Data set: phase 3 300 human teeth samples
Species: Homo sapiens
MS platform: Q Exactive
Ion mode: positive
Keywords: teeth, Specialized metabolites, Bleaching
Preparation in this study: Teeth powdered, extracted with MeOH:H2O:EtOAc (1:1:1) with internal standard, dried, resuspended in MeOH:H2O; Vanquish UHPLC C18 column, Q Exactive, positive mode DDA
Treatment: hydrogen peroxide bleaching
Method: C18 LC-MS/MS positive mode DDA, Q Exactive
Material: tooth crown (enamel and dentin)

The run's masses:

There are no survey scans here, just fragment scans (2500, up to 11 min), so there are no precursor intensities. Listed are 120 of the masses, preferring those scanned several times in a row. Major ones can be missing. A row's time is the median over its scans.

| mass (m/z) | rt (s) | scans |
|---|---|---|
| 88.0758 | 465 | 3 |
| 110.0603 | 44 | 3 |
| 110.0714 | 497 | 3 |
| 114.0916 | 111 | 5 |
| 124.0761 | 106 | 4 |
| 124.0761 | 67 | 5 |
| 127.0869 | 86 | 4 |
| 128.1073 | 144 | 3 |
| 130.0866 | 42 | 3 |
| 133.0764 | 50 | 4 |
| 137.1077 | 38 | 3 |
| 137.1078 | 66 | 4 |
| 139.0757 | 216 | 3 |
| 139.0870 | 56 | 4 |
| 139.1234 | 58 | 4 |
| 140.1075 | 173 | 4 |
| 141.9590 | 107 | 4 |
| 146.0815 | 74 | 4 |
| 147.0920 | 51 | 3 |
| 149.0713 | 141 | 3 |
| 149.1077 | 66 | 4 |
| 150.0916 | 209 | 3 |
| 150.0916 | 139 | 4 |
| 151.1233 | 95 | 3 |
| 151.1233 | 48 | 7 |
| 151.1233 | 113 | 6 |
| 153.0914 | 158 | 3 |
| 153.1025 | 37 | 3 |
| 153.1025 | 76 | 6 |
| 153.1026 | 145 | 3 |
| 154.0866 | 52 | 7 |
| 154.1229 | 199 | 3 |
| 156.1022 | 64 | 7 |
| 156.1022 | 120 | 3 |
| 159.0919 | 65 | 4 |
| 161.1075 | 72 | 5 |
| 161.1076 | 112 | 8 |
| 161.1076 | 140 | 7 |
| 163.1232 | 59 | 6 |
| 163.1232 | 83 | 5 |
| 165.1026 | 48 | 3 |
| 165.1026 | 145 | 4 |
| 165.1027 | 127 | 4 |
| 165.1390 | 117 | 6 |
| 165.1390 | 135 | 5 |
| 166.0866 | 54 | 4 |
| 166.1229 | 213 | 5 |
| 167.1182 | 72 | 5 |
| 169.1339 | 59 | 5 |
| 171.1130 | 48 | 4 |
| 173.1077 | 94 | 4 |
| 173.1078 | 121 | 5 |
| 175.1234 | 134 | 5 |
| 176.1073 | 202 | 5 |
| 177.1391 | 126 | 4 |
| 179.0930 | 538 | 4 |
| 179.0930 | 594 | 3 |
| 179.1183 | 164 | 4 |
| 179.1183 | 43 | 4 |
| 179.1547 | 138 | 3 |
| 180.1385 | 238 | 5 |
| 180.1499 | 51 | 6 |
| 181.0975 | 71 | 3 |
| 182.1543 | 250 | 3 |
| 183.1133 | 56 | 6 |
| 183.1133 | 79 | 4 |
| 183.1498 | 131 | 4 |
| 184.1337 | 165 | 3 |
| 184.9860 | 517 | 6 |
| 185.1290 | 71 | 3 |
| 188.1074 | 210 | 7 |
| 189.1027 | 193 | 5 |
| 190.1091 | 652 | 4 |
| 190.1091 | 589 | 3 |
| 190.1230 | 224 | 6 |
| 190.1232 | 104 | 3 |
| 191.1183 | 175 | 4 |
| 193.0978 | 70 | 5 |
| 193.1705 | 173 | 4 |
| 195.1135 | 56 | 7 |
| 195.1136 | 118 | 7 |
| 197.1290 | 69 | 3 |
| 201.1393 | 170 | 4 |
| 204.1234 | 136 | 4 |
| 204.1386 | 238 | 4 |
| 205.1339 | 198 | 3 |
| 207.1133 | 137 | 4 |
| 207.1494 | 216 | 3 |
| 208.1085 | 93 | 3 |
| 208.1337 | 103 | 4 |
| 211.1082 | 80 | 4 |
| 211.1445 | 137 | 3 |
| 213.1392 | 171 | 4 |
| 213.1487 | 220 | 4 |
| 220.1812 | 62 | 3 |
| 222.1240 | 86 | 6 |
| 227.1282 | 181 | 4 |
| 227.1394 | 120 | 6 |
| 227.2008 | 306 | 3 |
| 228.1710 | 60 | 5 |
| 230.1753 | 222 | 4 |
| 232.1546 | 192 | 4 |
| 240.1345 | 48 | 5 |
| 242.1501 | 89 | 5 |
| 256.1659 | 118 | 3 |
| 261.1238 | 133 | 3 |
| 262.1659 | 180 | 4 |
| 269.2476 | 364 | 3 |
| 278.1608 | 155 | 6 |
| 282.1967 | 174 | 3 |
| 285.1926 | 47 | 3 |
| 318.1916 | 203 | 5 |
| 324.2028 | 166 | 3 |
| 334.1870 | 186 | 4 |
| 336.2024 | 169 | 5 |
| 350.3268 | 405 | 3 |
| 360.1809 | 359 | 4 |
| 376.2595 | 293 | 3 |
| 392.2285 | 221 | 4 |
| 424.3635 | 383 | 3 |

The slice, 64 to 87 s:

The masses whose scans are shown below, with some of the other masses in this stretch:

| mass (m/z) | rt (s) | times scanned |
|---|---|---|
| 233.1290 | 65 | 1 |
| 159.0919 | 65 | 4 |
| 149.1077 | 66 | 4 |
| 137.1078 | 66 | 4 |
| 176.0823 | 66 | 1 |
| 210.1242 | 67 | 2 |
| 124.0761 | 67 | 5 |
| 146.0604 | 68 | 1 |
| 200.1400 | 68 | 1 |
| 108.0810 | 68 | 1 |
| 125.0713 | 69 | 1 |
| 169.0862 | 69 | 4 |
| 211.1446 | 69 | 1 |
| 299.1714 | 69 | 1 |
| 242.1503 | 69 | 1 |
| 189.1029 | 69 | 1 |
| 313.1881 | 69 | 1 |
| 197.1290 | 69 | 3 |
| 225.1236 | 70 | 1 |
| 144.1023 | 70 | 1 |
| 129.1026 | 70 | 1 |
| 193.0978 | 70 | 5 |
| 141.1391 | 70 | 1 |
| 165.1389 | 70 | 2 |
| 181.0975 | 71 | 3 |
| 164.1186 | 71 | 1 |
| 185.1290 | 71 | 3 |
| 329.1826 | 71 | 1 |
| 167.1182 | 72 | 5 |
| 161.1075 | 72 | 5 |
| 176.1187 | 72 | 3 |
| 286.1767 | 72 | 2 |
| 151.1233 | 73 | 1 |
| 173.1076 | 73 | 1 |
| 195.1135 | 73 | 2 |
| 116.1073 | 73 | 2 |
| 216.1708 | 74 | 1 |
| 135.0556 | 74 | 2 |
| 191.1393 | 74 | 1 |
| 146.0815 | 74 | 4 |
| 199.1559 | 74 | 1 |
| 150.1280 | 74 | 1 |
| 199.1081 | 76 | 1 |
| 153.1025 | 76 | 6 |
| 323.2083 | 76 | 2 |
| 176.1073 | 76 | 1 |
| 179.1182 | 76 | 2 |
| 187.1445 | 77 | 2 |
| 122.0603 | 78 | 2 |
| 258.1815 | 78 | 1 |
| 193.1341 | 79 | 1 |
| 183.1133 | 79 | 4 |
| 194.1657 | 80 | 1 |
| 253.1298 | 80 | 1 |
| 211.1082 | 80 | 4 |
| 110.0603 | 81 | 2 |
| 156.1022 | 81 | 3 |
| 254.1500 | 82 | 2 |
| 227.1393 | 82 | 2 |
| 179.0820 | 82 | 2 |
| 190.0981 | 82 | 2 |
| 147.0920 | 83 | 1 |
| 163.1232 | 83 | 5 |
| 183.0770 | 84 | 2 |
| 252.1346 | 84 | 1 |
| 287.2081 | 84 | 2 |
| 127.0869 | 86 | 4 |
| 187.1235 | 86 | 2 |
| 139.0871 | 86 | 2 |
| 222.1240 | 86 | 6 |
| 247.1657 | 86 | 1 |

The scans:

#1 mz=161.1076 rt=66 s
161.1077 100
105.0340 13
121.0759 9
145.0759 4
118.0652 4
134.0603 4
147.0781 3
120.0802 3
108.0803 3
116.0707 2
Best ion formula, uncertain: C10H13N2+. A better scan would help confirm this.

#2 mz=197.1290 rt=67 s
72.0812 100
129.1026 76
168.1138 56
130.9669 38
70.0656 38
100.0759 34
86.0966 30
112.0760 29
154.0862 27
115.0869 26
Best ion formula, uncertain: C10H17N2O2+. Confidence 0.75.
Peaks:
- m/z 70.0656 C4H8N+
- m/z 72.0812 C4H10N+
- m/z 86.0966 C5H12N+
- m/z 100.0759 C5H10NO+ (loss of C5H7NO)
- m/z 112.0760 C6H10NO+ (loss of C4H7NO)
- m/z 115.0869 C5H11N2O+ (loss of C5H6O)
- m/z 129.1026 C6H13N2O+ (loss of C4H4O)
- m/z 154.0862 C8H12NO2+ (loss of C2H5N)

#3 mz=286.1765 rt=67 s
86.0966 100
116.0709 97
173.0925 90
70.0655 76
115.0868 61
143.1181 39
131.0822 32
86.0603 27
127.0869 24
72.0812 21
Best ion formula, uncertain: C13H24N3O4+. Confidence 0.54.
Candidates for C13H23N3O4 [M+H]+, with the chance of each:
- CC(C)CC(N)C(=O)NCC(=O)N1CCCC1C(=O)O, p=20%
- Ile-Gly-Pro, CCC(C)C(N)C(=O)NCC(=O)N1CCCC1C(=O)O, p=7%
- Ile-Pro-Gly, CCC(C)C(N)C(=O)N1CCCC1C(=O)NCC(=O)O, p=6%
- Gly-Ile-Pro, CCC(C)C(NC(=O)CN)C(=O)N1CCCC1C(=O)O, p=3%
- none of these, p=64%
Peaks:
- m/z 70.0655 C4H8N+
- m/z 72.0812 C4H10N+
- m/z 86.0603 C4H8NO+
- m/z 86.0966 C5H12N+
- m/z 115.0868 C5H11N2O+
- m/z 116.0709 C5H10NO2+
- m/z 127.0869 C6H11N2O+
- m/z 131.0822 C5H11N2O2+
- m/z 143.1181 C7H15N2O+
- m/z 173.0925 C7H13N2O3+

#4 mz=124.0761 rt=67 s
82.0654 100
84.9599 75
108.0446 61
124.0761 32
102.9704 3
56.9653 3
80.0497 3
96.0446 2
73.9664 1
C7H10NO+; most likely C7H9NO as [M+H]+. No structure assigned. Confidence 0.79.
Candidates for C7H9NO [M+H]+, with the chance of each:
- 2-Acetyl-1-methylpyrrole, CC(=O)c1cccn1C, p=28%
- 1-(1,4-dihydropyridin-3-yl)ethanone, CC(=O)C1=CNC=CC1, p=5%
- 1-(4-methyl-1H-pyrrol-3-yl)ethanone, CC(=O)c1c[nH]cc1C, p=5%
- none of these, p=62%
Peaks:
- m/z 82.0654 C5H8N+ (loss of C2H2O)
- m/z 108.0446 C6H6NO+ (loss of CH4)
- m/z 124.0761 precursor

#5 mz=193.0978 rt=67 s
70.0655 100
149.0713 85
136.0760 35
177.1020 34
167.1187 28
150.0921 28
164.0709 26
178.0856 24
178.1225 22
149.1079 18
Best ion formula, uncertain: C10H13N2O2+. A better scan would help confirm this. Confidence 0.84.
Candidates, with the chance of each:
- O=C1C2CCCN2C(=O)C2=CCCN12 as [M+H]+ (in silico), p=9%
- Pelopurin A, O=C1C2CCCN2C(=O)C2(O)CCCN12 as [M+H-H2O]+, p=3%
- none of these, p=88%
Peaks:
- m/z 70.0655 C4H8N+
- m/z 136.0760 C8H10NO+ (loss of C2H3NO)
- m/z 149.0713 C8H9N2O+ (loss of C2H4O)
- m/z 149.1079 C9H13N2+ (loss of CO2)
- m/z 150.0921 C9H12NO+ (loss of HNCO)
- m/z 164.0709 C9H10NO2+ (loss of CH3N)

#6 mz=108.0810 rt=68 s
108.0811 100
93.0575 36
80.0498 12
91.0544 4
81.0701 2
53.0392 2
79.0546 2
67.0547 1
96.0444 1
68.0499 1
Composition C7H10N+; not identified further. Confidence 1.00.
Peaks:
- m/z 53.0392 C4H5+ (loss of C3H5N)
- m/z 79.0546 C6H7+ (loss of CH3N)
- m/z 80.0498 C5H6N+ (loss of C2H4)
- m/z 81.0701 C6H9+ (loss of HCN)
- m/z 91.0544 C7H7+ (loss of NH3)
- m/z 93.0575 C6H7N+•
- m/z 108.0811 precursor

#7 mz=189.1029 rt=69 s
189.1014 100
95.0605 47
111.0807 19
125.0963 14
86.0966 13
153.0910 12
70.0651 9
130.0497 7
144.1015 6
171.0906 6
Best ion formula, uncertain: C11H13N2O+. A better scan would help confirm this. Confidence 0.68.
Peaks:
- m/z 70.0651 C4H8N+
- m/z 95.0605 C5H7N2+ (loss of C6H6O)
- m/z 111.0807 C7H11O+ (loss of C4H2N2)
- m/z 189.1014 precursor

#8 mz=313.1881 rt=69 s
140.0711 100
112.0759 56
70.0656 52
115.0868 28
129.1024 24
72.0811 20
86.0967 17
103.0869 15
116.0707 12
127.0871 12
Fragments with one fitting formula: 140.0711 C7H10NO2+, 129.1024 C6H13N2O+, 127.0871 C6H11N2O+, 116.0707 C5H10NO2+, 115.0868 C5H11N2O+, 112.0759 C6H10NO+, 103.0869 C4H11N2O+, 86.0967 C5H12N+, 72.0811 C4H10N+, 70.0656 C4H8N+. Commonly read as 86.0967 (leucine or isoleucine immonium), 70.0656 (proline immonium), though other structures fit. Tentative formulas, best first: C14H25N4O4+, score 0.11. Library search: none.

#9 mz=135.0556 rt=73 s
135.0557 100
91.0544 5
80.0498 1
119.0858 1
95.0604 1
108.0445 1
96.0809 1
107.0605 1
Composition C7H7N2O+; not identified further.

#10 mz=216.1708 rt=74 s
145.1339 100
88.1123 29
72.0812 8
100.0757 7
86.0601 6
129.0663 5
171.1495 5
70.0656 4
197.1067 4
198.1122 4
C10H22N3O2+; most likely C10H21N3O2 as [M+H]+. No structure assigned. Confidence 0.98. Likely class: Carboxylic acids and derivatives.
Peaks:
- m/z 70.0656 C4H8N+
- m/z 72.0812 C4H10N+
- m/z 86.0601 C4H8NO+
- m/z 88.1123 C5H14N+
- m/z 100.0757 C5H10NO+
- m/z 129.0663 C5H9N2O2+ (loss of C5H13N)
- m/z 145.1339 C7H17N2O+ (loss of C3H5NO)
- m/z 171.1495 C9H19N2O+ (loss of CH3NO)

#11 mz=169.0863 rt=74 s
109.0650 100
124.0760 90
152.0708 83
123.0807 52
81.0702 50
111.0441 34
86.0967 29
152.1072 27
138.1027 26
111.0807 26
Losses from the precursor: CH2O2 to 123.0807, C2H4O2 to 109.0650. Fragments with one fitting formula: 124.0760 C7H10NO+, 123.0807 C8H11O+, 111.0807 C7H11O+, 111.0441 C6H7O2+, 109.0650 C7H9O+, 81.0702 C6H9+. No formula scored well. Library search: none.

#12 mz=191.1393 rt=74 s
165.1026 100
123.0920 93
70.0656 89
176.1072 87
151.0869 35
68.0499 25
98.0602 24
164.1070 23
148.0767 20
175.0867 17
Best ion formula, uncertain: C8H19N2O3+. A better scan would help confirm this. Much of the strong signal is not assigned to this ion.

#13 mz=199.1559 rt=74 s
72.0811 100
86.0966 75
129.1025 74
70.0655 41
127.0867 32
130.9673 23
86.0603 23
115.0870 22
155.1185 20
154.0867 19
Fragments with one fitting formula: 155.1185 C8H15N2O+, 129.1025 C6H13N2O+, 127.0867 C6H11N2O+, 115.0870 C5H11N2O+, 86.0966 C5H12N+, 86.0603 C4H8NO+, 72.0811 C4H10N+, 70.0655 C4H8N+. Commonly read as 86.0966 (leucine or isoleucine immonium), 70.0655 (proline immonium), though other structures fit. Tentative formulas, best first: C9H19N4O+, score 0.21. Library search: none.

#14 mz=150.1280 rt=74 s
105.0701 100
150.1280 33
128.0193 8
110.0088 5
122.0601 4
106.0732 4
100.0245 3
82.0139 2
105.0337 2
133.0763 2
Composition C10H16N+; not identified further. A better scan would help confirm this. Confidence 0.98.
Peaks:
- m/z 105.0701 C8H9+ (loss of C2H7N)
- m/z 150.1280 precursor

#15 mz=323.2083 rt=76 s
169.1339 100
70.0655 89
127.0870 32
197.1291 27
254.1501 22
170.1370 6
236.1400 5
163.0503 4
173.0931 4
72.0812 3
C16H27N4O3+; most likely C16H26N4O3 as [M+H]+. No structure assigned. Confidence 0.85.
Peaks:
- m/z 70.0655 C4H8N+
- m/z 127.0870 C6H11N2O+
- m/z 163.0503 C8H7N2O2+
- m/z 169.1339 C9H17N2O+
- m/z 197.1291 C10H17N2O2+
- m/z 236.1400 C12H18N3O2+ (loss of C4H9NO)
- m/z 254.1501 C12H20N3O3+ (loss of C4H7N)

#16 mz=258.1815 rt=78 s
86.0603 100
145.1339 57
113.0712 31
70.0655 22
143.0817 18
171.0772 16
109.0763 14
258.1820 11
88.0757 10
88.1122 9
C12H24N3O3+; most likely C12H23N3O3 as [M+H]+. No structure assigned. Confidence 0.91. Likely class: Carboxylic acids and derivatives.
Candidates for C12H23N3O3 [M+H]+, with the chance of each:
- CC(C)CCNC(=O)CNC(=O)C1CC(O)CN1 (in silico), p=14%
- CCC(C)CNC(=O)CNC(=O)C1CC(O)CN1 (in silico), p=4%
- none of these, p=82%
Peaks:
- m/z 70.0655 C4H8N+
- m/z 86.0603 C4H8NO+
- m/z 88.0757 C4H10NO+
- m/z 88.1122 C5H14N+
- m/z 109.0763 C6H9N2+
- m/z 113.0712 C5H9N2O+
- m/z 143.0817 C6H11N2O2+
- m/z 145.1339 C7H17N2O+
- m/z 171.0772 C7H11N2O3+ (loss of C5H13N)
- m/z 258.1820 precursor

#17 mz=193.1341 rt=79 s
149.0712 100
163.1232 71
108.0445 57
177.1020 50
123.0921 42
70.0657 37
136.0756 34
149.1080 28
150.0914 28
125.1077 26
Best ion formula, uncertain: C11H17N2O+. A better scan would help confirm this. Confidence 0.83.
Peaks:
- m/z 70.0657 C4H8N+
- m/z 108.0445 C6H6NO+ (loss of C5H11N)
- m/z 123.0921 C7H11N2+ (loss of C4H6O)
- m/z 125.1077 C7H13N2+ (loss of C4H4O)
- m/z 136.0756 C8H10NO+ (loss of C3H7N)
- m/z 149.0712 C8H9N2O+ (loss of C3H8)
- m/z 149.1080 C9H13N2+ (loss of C2H4O)
- m/z 150.0914 C9H12NO+ (loss of C2H5N)
- m/z 163.1232 C10H15N2+ (loss of CH2O)
- m/z 177.1020 C10H13N2O+ (loss of CH4)

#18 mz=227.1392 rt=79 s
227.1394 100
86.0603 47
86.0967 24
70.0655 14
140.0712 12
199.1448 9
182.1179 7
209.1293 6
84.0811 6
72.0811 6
Tentatively cyclo(L-Leu-L-4-Hyp), CC(C)CC1NC(=O)C2CC(O)CN2C1=O or a related isomer (C11H18N2O3, [M+H]+). Confidence 0.56. Likely class: Carboxylic acids and derivatives.
Candidates for C11H18N2O3 [M+H]+, with the chance of each:
- cyclo(L-Leu-L-4-Hyp), CC(C)CC1NC(=O)C2CC(O)CN2C1=O, p=19%
- CC(C)CC1NC(=O)C2C(O)CCN2C1=O, p=9%
- CCC(C)C1NC(=O)C2CC(O)CN2C1=O, p=4%
- none of these, p=68%
Peaks:
- m/z 70.0655 C4H8N+
- m/z 72.0811 C4H10N+
- m/z 84.0811 C5H10N+
- m/z 86.0603 C4H8NO+
- m/z 86.0967 C5H12N+
- m/z 140.0712 C7H10NO2+ (loss of C4H9NO)
- m/z 182.1179 C10H16NO2+ (loss of CH3NO)
- m/z 199.1448 C10H19N2O2+ (loss of CO)
- m/z 209.1293 C11H17N2O2+ (loss of H2O)
- m/z 227.1394 precursor

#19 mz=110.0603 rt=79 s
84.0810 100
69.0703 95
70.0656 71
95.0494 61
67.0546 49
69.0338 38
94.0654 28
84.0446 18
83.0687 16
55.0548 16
Composition C6H8NO+; not identified further.

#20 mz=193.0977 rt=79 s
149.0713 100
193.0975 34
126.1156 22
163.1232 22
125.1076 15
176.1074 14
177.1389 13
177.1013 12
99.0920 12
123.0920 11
Best ion formula, uncertain: C10H13N2O2+. Confidence 0.63.
Peaks:
- m/z 123.0920 C7H11N2+ (loss of C3H2O2)
- m/z 149.0713 C8H9N2O+ (loss of C2H4O)
- m/z 193.0975 precursor

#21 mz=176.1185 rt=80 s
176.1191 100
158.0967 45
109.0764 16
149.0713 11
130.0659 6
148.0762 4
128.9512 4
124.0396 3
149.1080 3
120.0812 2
Composition C10H14N3+; not identified further. A better scan would help confirm this.

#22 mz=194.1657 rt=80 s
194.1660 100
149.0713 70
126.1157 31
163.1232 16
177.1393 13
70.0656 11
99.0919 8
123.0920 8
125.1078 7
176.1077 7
Best ion formula, uncertain: C11H20N3+. Another ion of the same compound would help confirm this. Confidence 0.64.
Peaks:
- m/z 70.0656 C4H8N+
- m/z 99.0919 C5H11N2+ (loss of C6H9N)
- m/z 123.0920 C7H11N2+ (loss of C4H9N)
- m/z 125.1078 C7H13N2+ (loss of C4H7N)
- m/z 163.1232 C10H15N2+ (loss of CH5N)
- m/z 177.1393 C11H17N2+ (loss of NH3)
- m/z 194.1660 precursor

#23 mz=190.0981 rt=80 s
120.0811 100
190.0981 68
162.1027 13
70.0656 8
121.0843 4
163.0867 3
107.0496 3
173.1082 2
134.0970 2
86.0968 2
Best ion formula, uncertain: C10H12N3O+. A better scan would help confirm this. Confidence 0.81.
Peaks:
- m/z 70.0656 C4H8N+
- m/z 120.0811 C8H10N+ (loss of C2H2N2O)
- m/z 162.1027 C9H12N3+ (loss of CO)
- m/z 190.0981 precursor

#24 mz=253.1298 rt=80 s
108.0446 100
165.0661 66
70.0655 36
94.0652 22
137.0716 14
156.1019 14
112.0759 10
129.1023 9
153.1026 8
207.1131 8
C11H17N4O3+; most likely C11H16N4O3 as [M+H]+. No structure assigned. Confidence 0.92. Likely class: Carboxylic acids and derivatives.
Peaks:
- m/z 70.0655 C4H8N+
- m/z 94.0652 C6H8N+
- m/z 108.0446 C6H6NO+
- m/z 112.0759 C6H10NO+
- m/z 129.1023 C6H13N2O+
- m/z 137.0716 C7H9N2O+
- m/z 153.1026 C8H13N2O+
- m/z 156.1019 C8H14NO2+ (loss of C3H3N3O)
- m/z 165.0661 C8H9N2O2+ (loss of C3H8N2O)

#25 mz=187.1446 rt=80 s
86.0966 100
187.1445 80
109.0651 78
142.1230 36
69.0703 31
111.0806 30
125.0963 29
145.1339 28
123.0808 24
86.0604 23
Composition C9H19N2O2+; not identified further. Confidence 0.96.
Peaks:
- m/z 69.0703 C5H9+
- m/z 86.0604 C4H8NO+
- m/z 86.0966 C5H12N+
- m/z 109.0651 C7H9O+
- m/z 111.0806 C7H11O+ (loss of C2H8N2O)
- m/z 123.0808 C8H11O+
- m/z 125.0963 C8H13O+ (loss of CH6N2O)
- m/z 142.1230 C8H16NO+ (loss of CH3NO)
- m/z 145.1339 C7H17N2O+ (loss of C2H2O)
- m/z 187.1445 precursor

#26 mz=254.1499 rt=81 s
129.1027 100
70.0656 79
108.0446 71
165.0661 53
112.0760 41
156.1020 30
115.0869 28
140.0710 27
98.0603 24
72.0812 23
Best ion formula, uncertain: C12H20N3O3+. A better scan would help confirm this. Confidence 0.74.
Peaks:
- m/z 70.0656 C4H8N+
- m/z 72.0812 C4H10N+
- m/z 98.0603 C5H8NO+
- m/z 108.0446 C6H6NO+
- m/z 112.0760 C6H10NO+
- m/z 115.0869 C5H11N2O+
- m/z 129.1027 C6H13N2O+
- m/z 140.0710 C7H10NO2+
- m/z 156.1020 C8H14NO2+ (loss of C4H6N2O)
- m/z 165.0661 C8H9N2O2+ (loss of C4H11NO)

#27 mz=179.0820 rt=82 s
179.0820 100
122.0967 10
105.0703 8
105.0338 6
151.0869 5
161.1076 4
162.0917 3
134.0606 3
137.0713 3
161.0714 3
Best ion formula, uncertain: C9H11N2O2+. Confidence 0.82.
Peaks:
- m/z 105.0338 C7H5O+ (loss of C2H6N2O)
- m/z 105.0703 C8H9+ (loss of CH2N2O2)
- m/z 134.0606 C8H8NO+ (loss of CH3NO)
- m/z 137.0713 C7H9N2O+ (loss of C2H2O)
- m/z 151.0869 C8H11N2O+ (loss of CO)
- m/z 161.0714 C9H9N2O+ (loss of H2O)
- m/z 179.0820 precursor

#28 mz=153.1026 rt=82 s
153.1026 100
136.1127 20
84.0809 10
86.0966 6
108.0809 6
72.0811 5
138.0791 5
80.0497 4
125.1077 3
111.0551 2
C8H13N2O+; most likely C8H12N2O as [M+H]+. No structure assigned. Confidence 0.87.
Peaks:
- m/z 72.0811 C4H10N+ (loss of C4H3NO)
- m/z 80.0497 C5H6N+ (loss of C3H7NO)
- m/z 84.0809 C5H10N+ (loss of C3H3NO)
- m/z 86.0966 C5H12N+ (loss of C3HNO)
- m/z 108.0809 C7H10N+ (loss of CH3NO)
- m/z 111.0551 C5H7N2O+ (loss of C3H6)
- m/z 125.1077 C7H13N2+ (loss of CO)
- m/z 138.0791 C7H10N2O+•
- m/z 153.1026 precursor

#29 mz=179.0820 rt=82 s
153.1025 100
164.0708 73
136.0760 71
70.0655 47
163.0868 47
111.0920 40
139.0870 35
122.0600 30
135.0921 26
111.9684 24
Best ion formula, uncertain: C9H11N2O2+. A better scan would help confirm this.

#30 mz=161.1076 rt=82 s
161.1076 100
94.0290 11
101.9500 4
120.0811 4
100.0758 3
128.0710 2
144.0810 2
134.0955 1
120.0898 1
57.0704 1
Best ion formula, uncertain: C10H13N2+.

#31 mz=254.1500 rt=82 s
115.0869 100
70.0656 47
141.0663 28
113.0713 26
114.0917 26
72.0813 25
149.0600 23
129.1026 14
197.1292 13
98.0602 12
Best ion formula, uncertain: C12H20N3O3+. Confidence 0.75.
Peaks:
- m/z 70.0656 C4H8N+
- m/z 72.0813 C4H10N+
- m/z 98.0602 C5H8NO+
- m/z 113.0713 C5H9N2O+
- m/z 114.0917 C6H12NO+
- m/z 115.0869 C5H11N2O+
- m/z 129.1026 C6H13N2O+
- m/z 141.0663 C6H9N2O2+
- m/z 149.0600 C9H9O2+
- m/z 197.1292 C10H17N2O2+ (loss of C2H3NO)

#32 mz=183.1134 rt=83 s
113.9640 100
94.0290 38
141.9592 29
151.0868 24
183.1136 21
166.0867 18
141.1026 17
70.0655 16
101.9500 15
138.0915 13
Best ion formula, uncertain: C9H15N2O2+. A better scan would help confirm this. Much of the strong signal is not assigned to this ion.

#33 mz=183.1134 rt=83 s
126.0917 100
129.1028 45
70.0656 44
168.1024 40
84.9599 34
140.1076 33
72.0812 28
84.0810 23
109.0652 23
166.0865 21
C9H15N2O2+; most likely C9H14N2O2 as [M+H]+. No structure assigned. Confidence 0.79.
Peaks:
- m/z 70.0656 C4H8N+
- m/z 72.0812 C4H10N+
- m/z 84.0810 C5H10N+ (loss of C4H5NO2)
- m/z 109.0652 C7H9O+ (loss of C2H6N2O)
- m/z 126.0917 C7H12NO+ (loss of C2H3NO)
- m/z 129.1028 C6H13N2O+ (loss of C3H2O)
- m/z 140.1076 C8H14NO+ (loss of HNCO)
- m/z 166.0865 C9H12NO2+ (loss of NH3)

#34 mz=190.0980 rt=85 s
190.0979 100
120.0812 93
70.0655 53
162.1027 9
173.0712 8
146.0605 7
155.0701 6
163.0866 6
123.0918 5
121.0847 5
Composition C10H12N3O+; not identified further. Confidence 0.90.
Peaks:
- m/z 70.0655 C4H8N+
- m/z 120.0812 C8H10N+ (loss of C2H2N2O)
- m/z 123.0918 C7H11N2+ (loss of C3HNO)
- m/z 146.0605 C9H8NO+ (loss of CH4N2)
- m/z 162.1027 C9H12N3+ (loss of CO)
- m/z 163.0866 C9H11N2O+ (loss of HCN)
- m/z 173.0712 C10H9N2O+ (loss of NH3)
- m/z 190.0979 precursor

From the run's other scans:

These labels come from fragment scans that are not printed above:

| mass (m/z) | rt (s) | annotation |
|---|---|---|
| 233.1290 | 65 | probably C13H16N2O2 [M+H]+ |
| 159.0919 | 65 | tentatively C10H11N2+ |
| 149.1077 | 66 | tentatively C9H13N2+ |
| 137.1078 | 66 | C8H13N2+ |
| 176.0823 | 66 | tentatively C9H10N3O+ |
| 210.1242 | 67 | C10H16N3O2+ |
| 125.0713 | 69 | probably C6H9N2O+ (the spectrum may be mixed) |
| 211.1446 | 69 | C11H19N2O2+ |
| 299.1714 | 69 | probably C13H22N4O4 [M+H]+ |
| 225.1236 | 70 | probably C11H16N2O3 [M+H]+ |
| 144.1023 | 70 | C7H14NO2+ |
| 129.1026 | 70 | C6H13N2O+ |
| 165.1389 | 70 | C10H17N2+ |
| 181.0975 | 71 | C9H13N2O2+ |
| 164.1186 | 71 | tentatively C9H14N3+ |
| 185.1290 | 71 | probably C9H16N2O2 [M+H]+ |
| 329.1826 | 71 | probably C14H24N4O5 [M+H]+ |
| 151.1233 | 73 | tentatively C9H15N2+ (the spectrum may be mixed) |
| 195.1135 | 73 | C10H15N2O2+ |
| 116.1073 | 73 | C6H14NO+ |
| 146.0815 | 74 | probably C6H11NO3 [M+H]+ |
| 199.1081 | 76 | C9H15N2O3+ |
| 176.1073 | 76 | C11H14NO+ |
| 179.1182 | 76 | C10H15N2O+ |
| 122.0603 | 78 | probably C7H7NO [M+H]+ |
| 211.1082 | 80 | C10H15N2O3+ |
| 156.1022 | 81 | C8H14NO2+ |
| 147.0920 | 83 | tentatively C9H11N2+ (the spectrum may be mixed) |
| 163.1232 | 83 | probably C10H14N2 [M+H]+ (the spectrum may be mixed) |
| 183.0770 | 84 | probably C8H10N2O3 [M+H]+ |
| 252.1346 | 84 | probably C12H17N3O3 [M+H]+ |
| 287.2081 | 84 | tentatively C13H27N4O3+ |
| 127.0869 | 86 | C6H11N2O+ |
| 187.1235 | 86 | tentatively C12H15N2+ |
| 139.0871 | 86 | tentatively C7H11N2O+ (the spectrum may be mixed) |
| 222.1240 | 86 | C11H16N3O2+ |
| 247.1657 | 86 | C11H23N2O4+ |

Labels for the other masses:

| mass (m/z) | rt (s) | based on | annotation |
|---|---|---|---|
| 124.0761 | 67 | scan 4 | probably C7H9NO [M+H]+ |
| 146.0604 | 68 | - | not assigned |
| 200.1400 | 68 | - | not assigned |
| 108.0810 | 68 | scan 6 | C7H10N+ |
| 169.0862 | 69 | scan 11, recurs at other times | not assigned (perhaps background, or a peak's tail) |
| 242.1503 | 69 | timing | probably [M+NH4]+ of the molecule that gives 225.1236 (C11H16N2O3) |
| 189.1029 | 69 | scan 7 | tentatively C11H13N2O+ |
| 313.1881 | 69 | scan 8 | not assigned |
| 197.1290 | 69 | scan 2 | tentatively C10H17N2O2+ |
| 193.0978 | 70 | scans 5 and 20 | tentatively C10H13N2O2+ |
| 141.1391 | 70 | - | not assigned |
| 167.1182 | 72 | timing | probably [M+H-H2O]+ of the molecule that gives 185.1290 (C9H16N2O2) |
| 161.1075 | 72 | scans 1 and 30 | tentatively C10H13N2+ |
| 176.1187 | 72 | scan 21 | probably C10H14N3+ |
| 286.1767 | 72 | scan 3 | tentatively C13H24N3O4+ |
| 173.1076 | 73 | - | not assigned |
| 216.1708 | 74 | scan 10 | probably C10H21N3O2 [M+H]+ |
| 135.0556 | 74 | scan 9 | probably C7H7N2O+ |
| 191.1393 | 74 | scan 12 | tentatively C8H19N2O3+ (the spectrum may be mixed) |
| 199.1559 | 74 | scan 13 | not assigned |
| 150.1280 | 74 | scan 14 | probably C10H16N+ |
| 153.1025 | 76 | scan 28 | probably C8H12N2O [M+H]+ |
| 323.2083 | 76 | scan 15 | probably C16H26N4O3 [M+H]+ |
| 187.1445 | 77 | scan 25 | C9H19N2O2+ |
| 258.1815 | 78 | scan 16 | probably C12H23N3O3 [M+H]+ |
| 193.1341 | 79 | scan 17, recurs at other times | tentatively C11H17N2O+ (perhaps background, or a peak's tail) |
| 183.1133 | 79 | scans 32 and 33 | probably C9H14N2O2 [M+H]+ |
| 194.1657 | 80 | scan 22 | tentatively C11H20N3+ |
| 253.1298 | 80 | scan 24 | probably C11H16N4O3 [M+H]+ |
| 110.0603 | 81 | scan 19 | probably C6H8NO+ |
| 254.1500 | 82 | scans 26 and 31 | tentatively C12H20N3O3+ |
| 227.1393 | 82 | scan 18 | tentatively cyclo(L-Leu-L-4-Hyp) or an isomer, C11H18N2O3 [M+H]+ |
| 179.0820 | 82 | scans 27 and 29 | tentatively C9H11N2O2+ |
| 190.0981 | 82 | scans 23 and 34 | tentatively C10H12N3O+ |

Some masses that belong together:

- At 70 s, 2 masses probably come from one molecule, C11H16N2O3: 225.1236 [M+H]+ and 242.1503 [M+NH4]+.
- At 71 s, 2 masses probably come from one molecule, C9H16N2O2: 185.1290 [M+H]+ and 167.1182 [M+H-H2O]+.